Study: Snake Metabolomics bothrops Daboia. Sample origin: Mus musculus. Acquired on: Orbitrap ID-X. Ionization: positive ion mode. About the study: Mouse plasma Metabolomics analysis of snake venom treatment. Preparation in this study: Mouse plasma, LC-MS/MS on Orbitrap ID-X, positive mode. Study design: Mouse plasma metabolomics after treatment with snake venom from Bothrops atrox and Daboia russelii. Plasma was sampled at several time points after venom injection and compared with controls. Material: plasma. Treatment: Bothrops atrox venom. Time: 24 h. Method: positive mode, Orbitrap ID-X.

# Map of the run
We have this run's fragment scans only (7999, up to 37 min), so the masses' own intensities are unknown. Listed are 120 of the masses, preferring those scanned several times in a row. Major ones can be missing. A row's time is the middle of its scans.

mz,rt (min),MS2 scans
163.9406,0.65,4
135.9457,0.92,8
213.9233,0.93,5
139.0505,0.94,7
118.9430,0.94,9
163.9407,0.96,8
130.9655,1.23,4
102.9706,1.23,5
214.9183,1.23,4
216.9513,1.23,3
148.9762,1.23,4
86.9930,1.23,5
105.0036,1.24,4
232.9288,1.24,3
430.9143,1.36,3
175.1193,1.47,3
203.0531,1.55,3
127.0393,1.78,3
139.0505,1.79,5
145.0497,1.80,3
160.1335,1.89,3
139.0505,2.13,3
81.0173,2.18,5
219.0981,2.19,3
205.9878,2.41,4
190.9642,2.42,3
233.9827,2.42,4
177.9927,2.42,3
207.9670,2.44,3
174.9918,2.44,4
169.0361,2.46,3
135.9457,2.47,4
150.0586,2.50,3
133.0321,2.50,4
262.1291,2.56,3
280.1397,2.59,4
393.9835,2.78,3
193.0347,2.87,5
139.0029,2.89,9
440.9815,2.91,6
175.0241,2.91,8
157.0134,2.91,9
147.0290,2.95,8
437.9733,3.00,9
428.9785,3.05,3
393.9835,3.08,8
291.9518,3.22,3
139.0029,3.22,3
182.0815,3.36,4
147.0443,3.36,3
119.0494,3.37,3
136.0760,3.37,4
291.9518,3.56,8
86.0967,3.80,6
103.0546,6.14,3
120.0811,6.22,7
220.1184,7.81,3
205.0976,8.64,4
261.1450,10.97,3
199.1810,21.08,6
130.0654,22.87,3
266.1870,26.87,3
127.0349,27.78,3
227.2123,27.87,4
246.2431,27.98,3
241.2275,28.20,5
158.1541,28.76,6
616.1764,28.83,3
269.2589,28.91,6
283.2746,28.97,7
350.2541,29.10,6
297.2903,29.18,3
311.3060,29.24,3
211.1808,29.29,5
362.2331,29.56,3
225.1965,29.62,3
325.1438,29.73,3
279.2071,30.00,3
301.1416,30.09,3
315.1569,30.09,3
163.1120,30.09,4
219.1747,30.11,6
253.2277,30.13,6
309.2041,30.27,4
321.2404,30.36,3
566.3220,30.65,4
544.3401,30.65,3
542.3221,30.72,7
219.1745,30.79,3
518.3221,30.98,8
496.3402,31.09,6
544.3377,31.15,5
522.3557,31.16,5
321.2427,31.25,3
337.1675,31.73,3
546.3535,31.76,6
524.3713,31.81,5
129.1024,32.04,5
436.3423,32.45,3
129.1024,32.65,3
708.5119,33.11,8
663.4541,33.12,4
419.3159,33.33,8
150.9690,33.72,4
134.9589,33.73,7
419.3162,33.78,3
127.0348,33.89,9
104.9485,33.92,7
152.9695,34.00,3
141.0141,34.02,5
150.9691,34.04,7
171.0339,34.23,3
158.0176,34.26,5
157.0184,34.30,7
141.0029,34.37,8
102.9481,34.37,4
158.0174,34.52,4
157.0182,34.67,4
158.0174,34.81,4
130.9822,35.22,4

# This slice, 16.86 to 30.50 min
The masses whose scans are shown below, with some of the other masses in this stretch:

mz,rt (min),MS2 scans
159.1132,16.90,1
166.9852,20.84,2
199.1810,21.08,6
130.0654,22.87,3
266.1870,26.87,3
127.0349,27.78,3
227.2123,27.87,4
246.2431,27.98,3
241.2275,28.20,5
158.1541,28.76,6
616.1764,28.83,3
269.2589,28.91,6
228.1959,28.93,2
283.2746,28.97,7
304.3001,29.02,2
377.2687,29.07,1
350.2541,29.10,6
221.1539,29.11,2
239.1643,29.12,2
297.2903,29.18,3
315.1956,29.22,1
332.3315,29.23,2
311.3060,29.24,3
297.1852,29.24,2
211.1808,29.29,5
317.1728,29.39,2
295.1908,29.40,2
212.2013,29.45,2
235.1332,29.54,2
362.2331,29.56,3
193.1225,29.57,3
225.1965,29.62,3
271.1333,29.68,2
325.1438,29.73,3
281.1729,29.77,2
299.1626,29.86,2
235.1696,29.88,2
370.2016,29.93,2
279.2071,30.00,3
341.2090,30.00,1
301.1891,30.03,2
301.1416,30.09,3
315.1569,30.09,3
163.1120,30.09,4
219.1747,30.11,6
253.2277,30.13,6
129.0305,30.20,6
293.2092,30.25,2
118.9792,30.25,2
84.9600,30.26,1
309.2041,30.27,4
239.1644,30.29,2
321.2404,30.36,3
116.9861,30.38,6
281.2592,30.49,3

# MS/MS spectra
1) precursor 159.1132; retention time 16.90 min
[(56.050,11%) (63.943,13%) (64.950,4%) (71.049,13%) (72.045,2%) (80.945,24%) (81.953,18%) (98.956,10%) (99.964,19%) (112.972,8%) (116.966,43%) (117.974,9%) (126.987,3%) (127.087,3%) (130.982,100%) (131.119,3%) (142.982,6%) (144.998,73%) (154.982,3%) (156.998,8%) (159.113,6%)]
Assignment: Ion formula probably C7H15N2O2+. This spectrum alone may not be enough to confirm it. Some main peaks are unassigned, so the spectrum may be mixed.

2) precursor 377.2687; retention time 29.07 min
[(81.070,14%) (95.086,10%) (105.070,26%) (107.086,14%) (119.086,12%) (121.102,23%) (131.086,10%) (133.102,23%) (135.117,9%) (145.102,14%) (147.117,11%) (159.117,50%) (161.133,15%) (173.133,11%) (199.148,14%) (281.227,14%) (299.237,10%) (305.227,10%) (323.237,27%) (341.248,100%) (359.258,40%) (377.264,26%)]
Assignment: [M+H-H2O]+ of C23H38O5; best candidate, uncertain: Norcholic acid, CC(CC(=O)O)C1CCC2C3C(O)CC4CC(O)CCC4(C)C3CC(O)C12C. Class: Steroids and steroid derivatives.
Structure candidates, most likely first:
- Norcholic acid, CC(CC(=O)O)C1CCC2C3C(O)CC4CC(O)CCC4(C)C3CC(O)C12C as [M+H-H2O]+: 0.57
- Noravicholic acid, CC(CC(=O)O)C1C(O)CC2C3C(O)CC4CC(O)CCC4(C)C3CCC21C as [M+H-H2O]+: 0.06
- CC(CC(=O)O)C1CCC2C3C=CC4CC(O)CCC4(C)C3CC(O)C12C as [M+H]+: 0.05
- Norhyocholic acid, CC(CC(=O)O)C1CCC2C3C(O)C(O)C4CC(O)CCC4(C)C3CCC12C as [M+H-H2O]+: 0.03
- something else: 0.29
Assigned peaks:
- m/z 359.258 C23H35O3+ (loss of H2O)
- m/z 341.248 C23H33O2+ (loss of 2 H2O)
- m/z 323.237 C23H31O+ (loss of 3 H2O)
- m/z 305.227 C23H29+
- m/z 299.237 C21H31O+ (loss of C2H6O3)
- m/z 281.227 C21H29+
- m/z 199.148 C15H19+
- m/z 173.133 C13H17+
- m/z 161.133 C12H17+
- m/z 159.117 C12H15+
- m/z 147.117 C11H15+
- m/z 145.102 C11H13+
- m/z 135.117 C10H15+
- m/z 133.102 C10H13+
- m/z 131.086 C10H11+
- m/z 121.102 C9H13+
- m/z 119.086 C9H11+
- m/z 107.086 C8H11+
- m/z 105.070 C8H9+
- m/z 95.086 C7H11+
- m/z 81.070 C6H9+

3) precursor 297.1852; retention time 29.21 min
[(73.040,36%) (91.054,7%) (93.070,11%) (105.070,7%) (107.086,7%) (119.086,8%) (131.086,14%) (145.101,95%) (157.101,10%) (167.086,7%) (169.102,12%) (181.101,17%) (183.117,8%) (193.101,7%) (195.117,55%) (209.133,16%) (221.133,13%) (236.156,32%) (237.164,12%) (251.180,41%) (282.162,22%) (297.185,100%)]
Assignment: Composition C20H25O2+; not identified further.
Assigned peaks:
- m/z 297.185 C20H25O2+ precursor
- m/z 282.162 C19H22O2+•
- m/z 251.180 C19H23+ (loss of CH2O2)
- m/z 237.164 C18H21+ (loss of C2H4O2)
- m/z 236.156 C18H20+•
- m/z 221.133 C17H17+ (loss of C3H8O2)
- m/z 209.133 C16H17+ (loss of C4H8O2)
- m/z 195.117 C15H15+
- m/z 193.101 C15H13+
- m/z 183.117 C14H15+
- m/z 181.101 C14H13+
- m/z 169.102 C13H13+
- m/z 167.086 C13H11+
- m/z 157.101 C12H13+
- m/z 145.101 C11H13+
- m/z 131.086 C10H11+
- m/z 119.086 C9H11+
- m/z 107.086 C8H11+
- m/z 105.070 C8H9+
- m/z 93.070 C7H9+
- m/z 91.054 C7H7+

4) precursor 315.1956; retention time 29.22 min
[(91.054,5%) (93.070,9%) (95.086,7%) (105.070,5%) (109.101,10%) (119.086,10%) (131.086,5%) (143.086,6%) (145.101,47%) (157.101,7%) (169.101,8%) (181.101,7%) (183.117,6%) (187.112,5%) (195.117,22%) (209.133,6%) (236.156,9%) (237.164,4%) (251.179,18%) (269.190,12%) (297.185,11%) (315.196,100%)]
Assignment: Composition C20H27O3+; not identified further. Class: Prenol lipids.
Structure candidates, most likely first:
- CC(C)(O)c1ccc2c(c1)C(O)CC1C(C)(C(=O)O)CCCC21C as [M+H-H2O]+: 0.27
- 15-Hydroxy-6-en-dehydroabietic acid, CC(C)(O)c1ccc2c(c1)C=CC1C(C)(C(=O)O)CCCC21C as [M+H]+: 0.04
- CC(C)(O)c1ccc2c(c1)CCC1C(C)(C(=O)O)CCC(O)C21C as [M+H-H2O]+: 0.03
- something else: 0.66
Assigned peaks:
- m/z 315.196 C20H27O3+ precursor
- m/z 297.185 C20H25O2+ (loss of H2O)
- m/z 269.190 C19H25O+ (loss of CH2O2)
- m/z 251.179 C19H23+ (loss of CH2O2 + H2O)
- m/z 237.164 C18H21+ (loss of C2H6O3)
- m/z 236.156 C18H20+•
- m/z 209.133 C16H17+
- m/z 195.117 C15H15+
- m/z 187.112 C13H15O+
- m/z 183.117 C14H15+
- m/z 181.101 C14H13+
- m/z 169.101 C13H13+
- m/z 157.101 C12H13+
- m/z 145.101 C11H13+
- m/z 143.086 C11H11+
- m/z 131.086 C10H11+
- m/z 119.086 C9H11+
- m/z 109.101 C8H13+
- m/z 105.070 C8H9+
- m/z 95.086 C7H11+
- m/z 93.070 C7H9+
- m/z 91.054 C7H7+

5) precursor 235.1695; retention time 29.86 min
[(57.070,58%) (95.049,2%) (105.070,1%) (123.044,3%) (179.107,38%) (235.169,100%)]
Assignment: [M+H]+ of C15H22O2, probably 3,5-Ditert-butyl-4-hydroxybenzaldehyde, CC(C)(C)c1cc(C=O)cc(C(C)(C)C)c1O.
Structure candidates for C15H22O2 [M+H]+, most likely first:
- 3,5-Ditert-butyl-4-hydroxybenzaldehyde, CC(C)(C)c1cc(C=O)cc(C(C)(C)C)c1O: 0.88
- 3,5-Di-tert-butylsalicylaldehyde, CC(C)(C)c1cc(C=O)c(O)c(C(C)(C)C)c1: 0.06
- something else: 0.06
Assigned peaks:
- m/z 235.169 C15H23O2+ precursor
- m/z 179.107 C11H15O2+ from *c1cc(C=O)cc(C(C)(C)C)c1O
- m/z 123.044 C7H7O2+
- m/z 57.070 C4H9+ from *C(C)(C)C

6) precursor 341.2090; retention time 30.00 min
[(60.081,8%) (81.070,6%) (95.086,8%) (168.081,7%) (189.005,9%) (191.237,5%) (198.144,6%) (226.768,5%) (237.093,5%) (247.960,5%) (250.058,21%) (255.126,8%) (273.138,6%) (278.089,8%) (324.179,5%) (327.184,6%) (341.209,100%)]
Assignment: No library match. No confident formula.

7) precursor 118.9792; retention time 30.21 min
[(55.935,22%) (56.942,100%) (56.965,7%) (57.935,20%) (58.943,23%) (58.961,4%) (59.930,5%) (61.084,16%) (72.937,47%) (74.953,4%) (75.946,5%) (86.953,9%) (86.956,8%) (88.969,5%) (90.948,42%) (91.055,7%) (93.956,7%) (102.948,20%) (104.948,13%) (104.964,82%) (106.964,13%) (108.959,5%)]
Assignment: Likely inorganic or metal-containing ion.

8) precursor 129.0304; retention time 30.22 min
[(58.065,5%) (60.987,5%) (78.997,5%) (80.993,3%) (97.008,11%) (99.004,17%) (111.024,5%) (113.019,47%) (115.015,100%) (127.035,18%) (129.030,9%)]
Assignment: Probably not a sample metabolite as such: magnesium adduct ion, MgC6H5N2+.

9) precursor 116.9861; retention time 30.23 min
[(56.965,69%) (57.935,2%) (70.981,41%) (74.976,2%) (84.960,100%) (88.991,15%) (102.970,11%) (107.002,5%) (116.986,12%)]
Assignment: Likely inorganic or metal-containing ion.

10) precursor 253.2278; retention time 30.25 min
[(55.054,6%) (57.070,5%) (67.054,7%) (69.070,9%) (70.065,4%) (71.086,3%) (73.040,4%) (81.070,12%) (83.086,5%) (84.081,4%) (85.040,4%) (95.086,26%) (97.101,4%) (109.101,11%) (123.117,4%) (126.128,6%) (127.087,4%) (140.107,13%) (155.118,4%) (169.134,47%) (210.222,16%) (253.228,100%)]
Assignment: Ion formula probably C15H29N2O+.
Assigned peaks:
- m/z 253.228 C15H29N2O+ precursor
- m/z 210.222 C14H28N+ (loss of HNCO)
- m/z 169.134 C9H17N2O+ (loss of C6H12)
- m/z 155.118 C8H15N2O+ (loss of C7H14)
- m/z 140.107 C8H14NO+
- m/z 127.087 C6H11N2O+
- m/z 126.128 C8H16N+
- m/z 123.117 C9H15+
- m/z 109.101 C8H13+
- m/z 97.101 C7H13+
- m/z 95.086 C7H11+
- m/z 85.040 C3H5N2O+
- m/z 84.081 C5H10N+
- m/z 83.086 C6H11+
- m/z 81.070 C6H9+
- m/z 73.040 C2H5N2O+
- m/z 71.086 C5H11+
- m/z 70.065 C4H8N+
- m/z 69.070 C5H9+
- m/z 67.054 C5H7+
- m/z 57.070 C4H9+
- m/z 55.054 C4H7+

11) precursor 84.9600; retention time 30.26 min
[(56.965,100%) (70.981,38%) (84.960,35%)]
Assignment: Probably not a sample metabolite as such: calcium adduct ion, CaCHO2+.

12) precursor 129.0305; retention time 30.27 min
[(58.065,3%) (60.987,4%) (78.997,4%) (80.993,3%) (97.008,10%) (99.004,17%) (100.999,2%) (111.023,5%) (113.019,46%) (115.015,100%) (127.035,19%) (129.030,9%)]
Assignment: Probably not a sample metabolite as such: magnesium adduct ion, MgC6H5N2+.

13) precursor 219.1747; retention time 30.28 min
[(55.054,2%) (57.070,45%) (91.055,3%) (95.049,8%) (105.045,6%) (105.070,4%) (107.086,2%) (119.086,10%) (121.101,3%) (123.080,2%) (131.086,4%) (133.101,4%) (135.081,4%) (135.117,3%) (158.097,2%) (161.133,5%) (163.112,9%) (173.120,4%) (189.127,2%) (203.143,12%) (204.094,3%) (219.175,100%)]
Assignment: [M+H-H2O]+ of C15H24O2; best candidate, uncertain: 3,5-Di-tert-butyl-4-hydroxybenzyl alcohol, CC(C)(C)c1cc(CO)cc(C(C)(C)C)c1O.
Structure candidates, most likely first:
- 3,5-Di-tert-butyl-4-hydroxybenzyl alcohol, CC(C)(C)c1cc(CO)cc(C(C)(C)C)c1O as [M+H-H2O]+: 0.52
- C=C1C=C(C(C)(C)C)C(=O)C(C(C)(C)C)=C1 as [M+H]+: 0.05
- something else: 0.43
Assigned peaks:
- m/z 219.175 C15H23O+ precursor
- m/z 203.143 C14H19O+ (loss of CH4)
- m/z 189.127 C13H17O+ (loss of C2H6)
- m/z 163.112 C11H15O+ (loss of C4H8)
- m/z 161.133 C12H17+ (loss of C3H6O)
- m/z 135.117 C10H15+ (loss of C5H8O)
- m/z 135.081 C9H11O+ (loss of C6H12)
- m/z 133.101 C10H13+ (loss of C5H10O)
- m/z 131.086 C10H11+ (loss of C5H12O)
- m/z 123.080 C8H11O+ (loss of C7H12)
- m/z 121.101 C9H13+ (loss of C6H10O)
- m/z 119.086 C9H11+
- m/z 107.086 C8H11+
- m/z 105.070 C8H9+
- m/z 95.049 C6H7O+
- m/z 91.055 C7H7+
- m/z 57.070 C4H9+
- m/z 55.054 C4H7+

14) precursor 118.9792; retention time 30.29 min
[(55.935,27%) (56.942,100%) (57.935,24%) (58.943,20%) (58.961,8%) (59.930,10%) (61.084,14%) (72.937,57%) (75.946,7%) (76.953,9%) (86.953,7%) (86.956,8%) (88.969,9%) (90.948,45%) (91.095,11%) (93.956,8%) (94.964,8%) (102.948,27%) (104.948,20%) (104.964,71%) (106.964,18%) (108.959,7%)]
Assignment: Likely inorganic or metal-containing ion.

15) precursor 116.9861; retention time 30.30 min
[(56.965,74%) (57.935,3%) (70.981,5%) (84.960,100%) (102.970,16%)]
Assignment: Likely inorganic or metal-containing ion.

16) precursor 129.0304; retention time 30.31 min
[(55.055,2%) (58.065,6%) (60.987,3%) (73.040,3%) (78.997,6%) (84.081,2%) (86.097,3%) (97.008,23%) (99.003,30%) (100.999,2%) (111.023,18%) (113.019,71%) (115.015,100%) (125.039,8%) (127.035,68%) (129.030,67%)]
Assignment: Probably not a sample metabolite as such: magnesium adduct ion, MgC6H5N2+.

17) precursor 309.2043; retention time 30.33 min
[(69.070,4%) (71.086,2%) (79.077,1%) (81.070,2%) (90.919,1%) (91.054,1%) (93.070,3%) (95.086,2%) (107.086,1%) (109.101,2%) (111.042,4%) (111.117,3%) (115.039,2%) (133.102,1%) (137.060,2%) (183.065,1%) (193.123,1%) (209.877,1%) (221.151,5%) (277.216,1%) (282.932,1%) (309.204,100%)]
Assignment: [M+Na]+ of C16H30O4; probably 2,2,4-Trimethyl-1,3-pentadienol diisobutyrate, CC(C)C(=O)OCC(C)(C)C(OC(=O)C(C)C)C(C)C or a near isomer.
Structure candidates for C16H30O4 [M+Na]+, most likely first:
- 2,2,4-Trimethyl-1,3-pentadienol diisobutyrate, CC(C)C(=O)OCC(C)(C)C(OC(=O)C(C)C)C(C)C: 0.44
- 3-butanoyloxydodecanoic acid, CCCCCCCCCC(CC(=O)O)OC(=O)CCC: 0.11
- 2,5,5,7-tetramethyl-6-(2-methylpropanoyloxy)octanoic acid, CC(C)C(=O)OC(C(C)C)C(C)(C)CCC(C)C(=O)O: 0.03
- something else: 0.42
Assigned peaks:
- m/z 309.204 C16H30NaO4+ precursor
- m/z 221.151 C12H22NaO2+ (loss of C4H8O2)
- m/z 137.060 C8H9O2+
- m/z 133.102 C10H13+
- m/z 115.039 C5H7O3+
- m/z 111.117 C8H15+
- m/z 111.042 C4H8NaO2+
- m/z 109.101 C8H13+
- m/z 107.086 C8H11+
- m/z 95.086 C7H11+
- m/z 93.070 C7H9+
- m/z 91.054 C7H7+
- m/z 81.070 C6H9+
- m/z 71.086 C5H11+
- m/z 69.070 C5H9+

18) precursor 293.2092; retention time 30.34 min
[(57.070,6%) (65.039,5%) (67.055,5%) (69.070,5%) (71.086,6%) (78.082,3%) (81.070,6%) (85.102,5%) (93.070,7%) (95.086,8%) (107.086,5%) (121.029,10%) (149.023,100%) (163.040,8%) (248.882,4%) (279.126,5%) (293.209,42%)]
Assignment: Ion formula probably C16H30NaO3+. A better scan would help confirm this.

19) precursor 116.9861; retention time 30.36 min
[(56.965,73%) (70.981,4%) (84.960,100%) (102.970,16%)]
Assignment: Likely inorganic or metal-containing ion.

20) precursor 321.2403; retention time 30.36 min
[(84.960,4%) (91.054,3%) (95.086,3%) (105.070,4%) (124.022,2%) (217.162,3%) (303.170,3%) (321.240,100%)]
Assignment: Ion formula probably C18H34NaO3+. A better scan would help confirm this.

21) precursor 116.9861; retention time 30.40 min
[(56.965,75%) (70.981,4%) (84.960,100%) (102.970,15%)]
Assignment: Likely inorganic or metal-containing ion.

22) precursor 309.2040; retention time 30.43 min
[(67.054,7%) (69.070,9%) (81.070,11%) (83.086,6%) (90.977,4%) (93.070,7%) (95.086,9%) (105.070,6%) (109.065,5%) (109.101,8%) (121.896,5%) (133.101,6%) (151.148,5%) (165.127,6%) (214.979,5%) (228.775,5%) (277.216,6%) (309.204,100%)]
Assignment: [M+Na]+ of C16H30O4; probably 2,2,4-Trimethyl-1,3-pentadienol diisobutyrate, CC(C)C(=O)OCC(C)(C)C(OC(=O)C(C)C)C(C)C or a near isomer. A better scan would help confirm this.
Structure candidates for C16H30O4 [M+Na]+, most likely first:
- 2,2,4-Trimethyl-1,3-pentadienol diisobutyrate, CC(C)C(=O)OCC(C)(C)C(OC(=O)C(C)C)C(C)C: 0.40
- 3-butanoyloxydodecanoic acid, CCCCCCCCCC(CC(=O)O)OC(=O)CCC: 0.10
- 2,5,5,7-tetramethyl-6-(2-methylpropanoyloxy)octanoic acid, CC(C)C(=O)OC(C(C)C)C(C)(C)CCC(C)C(=O)O: 0.03
- something else: 0.47
Assigned peaks:
- m/z 309.204 C16H30NaO4+ precursor
- m/z 165.127 C11H17O+
- m/z 151.148 C11H19+
- m/z 133.101 C10H13+
- m/z 109.101 C8H13+
- m/z 109.065 C7H9O+
- m/z 105.070 C8H9+
- m/z 95.086 C7H11+
- m/z 93.070 C7H9+
- m/z 83.086 C6H11+
- m/z 81.070 C6H9+
- m/z 69.070 C5H9+
- m/z 67.054 C5H7+

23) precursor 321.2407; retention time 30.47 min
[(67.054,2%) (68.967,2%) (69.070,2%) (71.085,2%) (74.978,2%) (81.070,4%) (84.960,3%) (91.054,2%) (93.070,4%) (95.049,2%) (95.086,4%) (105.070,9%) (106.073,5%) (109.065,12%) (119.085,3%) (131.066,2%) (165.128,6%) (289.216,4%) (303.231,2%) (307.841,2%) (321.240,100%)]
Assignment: Ion formula probably C18H34NaO3+. A better scan would help confirm this.
Structure candidates for C18H34O3 [M+Na]+, most likely first:
- FA 18:1+1O, CCCCCCCCC1OC1CCCCCCCC(=O)O: 0.11
- something else: 0.89
Assigned peaks:
- m/z 321.240 C18H34NaO3+ precursor
- m/z 303.231 C18H32NaO2+ (loss of H2O)
- m/z 165.128 C11H17O+
- m/z 119.085 C9H11+
- m/z 109.065 C7H9O+
- m/z 105.070 C8H9+
- m/z 95.086 C7H11+
- m/z 95.049 C6H7O+
- m/z 93.070 C7H9+
- m/z 91.054 C7H7+
- m/z 81.070 C6H9+
- m/z 71.085 C5H11+
- m/z 69.070 C5H9+
- m/z 67.054 C5H7+

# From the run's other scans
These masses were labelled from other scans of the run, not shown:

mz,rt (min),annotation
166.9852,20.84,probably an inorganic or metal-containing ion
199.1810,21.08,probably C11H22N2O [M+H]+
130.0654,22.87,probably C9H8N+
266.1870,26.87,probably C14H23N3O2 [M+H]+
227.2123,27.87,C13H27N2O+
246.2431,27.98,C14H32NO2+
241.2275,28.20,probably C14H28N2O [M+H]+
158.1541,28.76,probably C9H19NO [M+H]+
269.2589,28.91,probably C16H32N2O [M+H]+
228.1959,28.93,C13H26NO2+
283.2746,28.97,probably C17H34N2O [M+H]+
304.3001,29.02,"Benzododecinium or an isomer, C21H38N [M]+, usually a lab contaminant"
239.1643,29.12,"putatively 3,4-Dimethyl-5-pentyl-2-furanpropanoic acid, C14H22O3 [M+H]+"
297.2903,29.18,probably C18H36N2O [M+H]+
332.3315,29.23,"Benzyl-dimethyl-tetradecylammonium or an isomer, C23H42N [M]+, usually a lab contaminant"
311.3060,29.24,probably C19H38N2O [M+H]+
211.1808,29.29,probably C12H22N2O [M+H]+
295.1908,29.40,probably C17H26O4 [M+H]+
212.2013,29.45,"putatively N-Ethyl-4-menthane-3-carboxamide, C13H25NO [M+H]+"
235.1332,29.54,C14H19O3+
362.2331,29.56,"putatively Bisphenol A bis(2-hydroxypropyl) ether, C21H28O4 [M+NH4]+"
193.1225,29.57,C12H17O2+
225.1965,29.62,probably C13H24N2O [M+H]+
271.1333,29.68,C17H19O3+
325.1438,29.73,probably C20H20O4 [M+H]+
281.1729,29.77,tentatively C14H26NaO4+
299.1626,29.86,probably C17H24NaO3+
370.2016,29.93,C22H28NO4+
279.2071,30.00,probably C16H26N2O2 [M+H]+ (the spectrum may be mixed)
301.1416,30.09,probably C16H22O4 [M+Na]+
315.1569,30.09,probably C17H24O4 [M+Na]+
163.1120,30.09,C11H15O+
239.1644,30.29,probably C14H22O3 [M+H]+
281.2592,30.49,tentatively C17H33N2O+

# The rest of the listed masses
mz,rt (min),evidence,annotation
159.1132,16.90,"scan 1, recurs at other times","tentatively C7H15N2O2+ (the spectrum may be mixed) (perhaps background, or a peak's tail)"
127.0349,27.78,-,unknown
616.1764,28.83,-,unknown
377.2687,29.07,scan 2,"tentatively Norcholic acid, C23H38O5 [M+H-H2O]+"
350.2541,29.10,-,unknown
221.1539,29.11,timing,"probably [M+H-H2O]+ of the molecule that gives 239.1643 (putatively 3,4-Dimethyl-5-pentyl-2-furanpropanoic acid)"
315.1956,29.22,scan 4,C20H27O3+
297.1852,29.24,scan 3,C20H25O2+
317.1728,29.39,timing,probably [M+Na]+ of the molecule that gives 295.1908 (C17H26O4)
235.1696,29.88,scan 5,"likely 3,5-Ditert-butyl-4-hydroxybenzaldehyde, C15H22O2 [M+H]+, usually a lab contaminant"
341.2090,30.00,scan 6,unknown
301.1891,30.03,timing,probably [M+Na]+ of the molecule that gives 279.2071 (C16H26N2O2)
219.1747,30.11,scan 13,"tentatively 3,5-Di-tert-butyl-4-hydroxybenzyl alcohol, C15H24O2 [M+H-H2O]+, usually a lab contaminant"
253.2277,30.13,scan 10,tentatively C15H29N2O+
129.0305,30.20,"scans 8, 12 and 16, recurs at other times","probably a magnesium adduct ion (perhaps background, or a peak's tail)"
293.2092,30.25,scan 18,tentatively C16H30NaO3+
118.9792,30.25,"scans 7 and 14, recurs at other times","probably an inorganic or metal-containing ion (perhaps background, or a peak's tail)"
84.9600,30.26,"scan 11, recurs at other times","probably a calcium adduct ion (perhaps background, or a peak's tail)"
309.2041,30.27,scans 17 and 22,"likely 2,2,4-Trimethyl-1,3-pentadienol diisobutyrate or an isomer, C16H30O4 [M+Na]+, usually a lab contaminant"
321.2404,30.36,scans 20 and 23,tentatively C18H34NaO3+
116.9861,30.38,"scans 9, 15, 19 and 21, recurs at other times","probably an inorganic or metal-containing ion (perhaps background, or a peak's tail)"

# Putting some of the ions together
- At 29.12 min, 2 masses probably come from one molecule, putatively 3,4-Dimethyl-5-pentyl-2-furanpropanoic acid (C14H22O3): 239.1643 [M+H]+ and 221.1539 [M+H-H2O]+.
- At 29.40 min, 2 masses probably come from one molecule, C17H26O4: 295.1908 [M+H]+ and 317.1728 [M+Na]+.
- At 30.00 min, 2 masses probably come from one molecule, C16H26N2O2: 279.2071 [M+H]+ and 301.1891 [M+Na]+.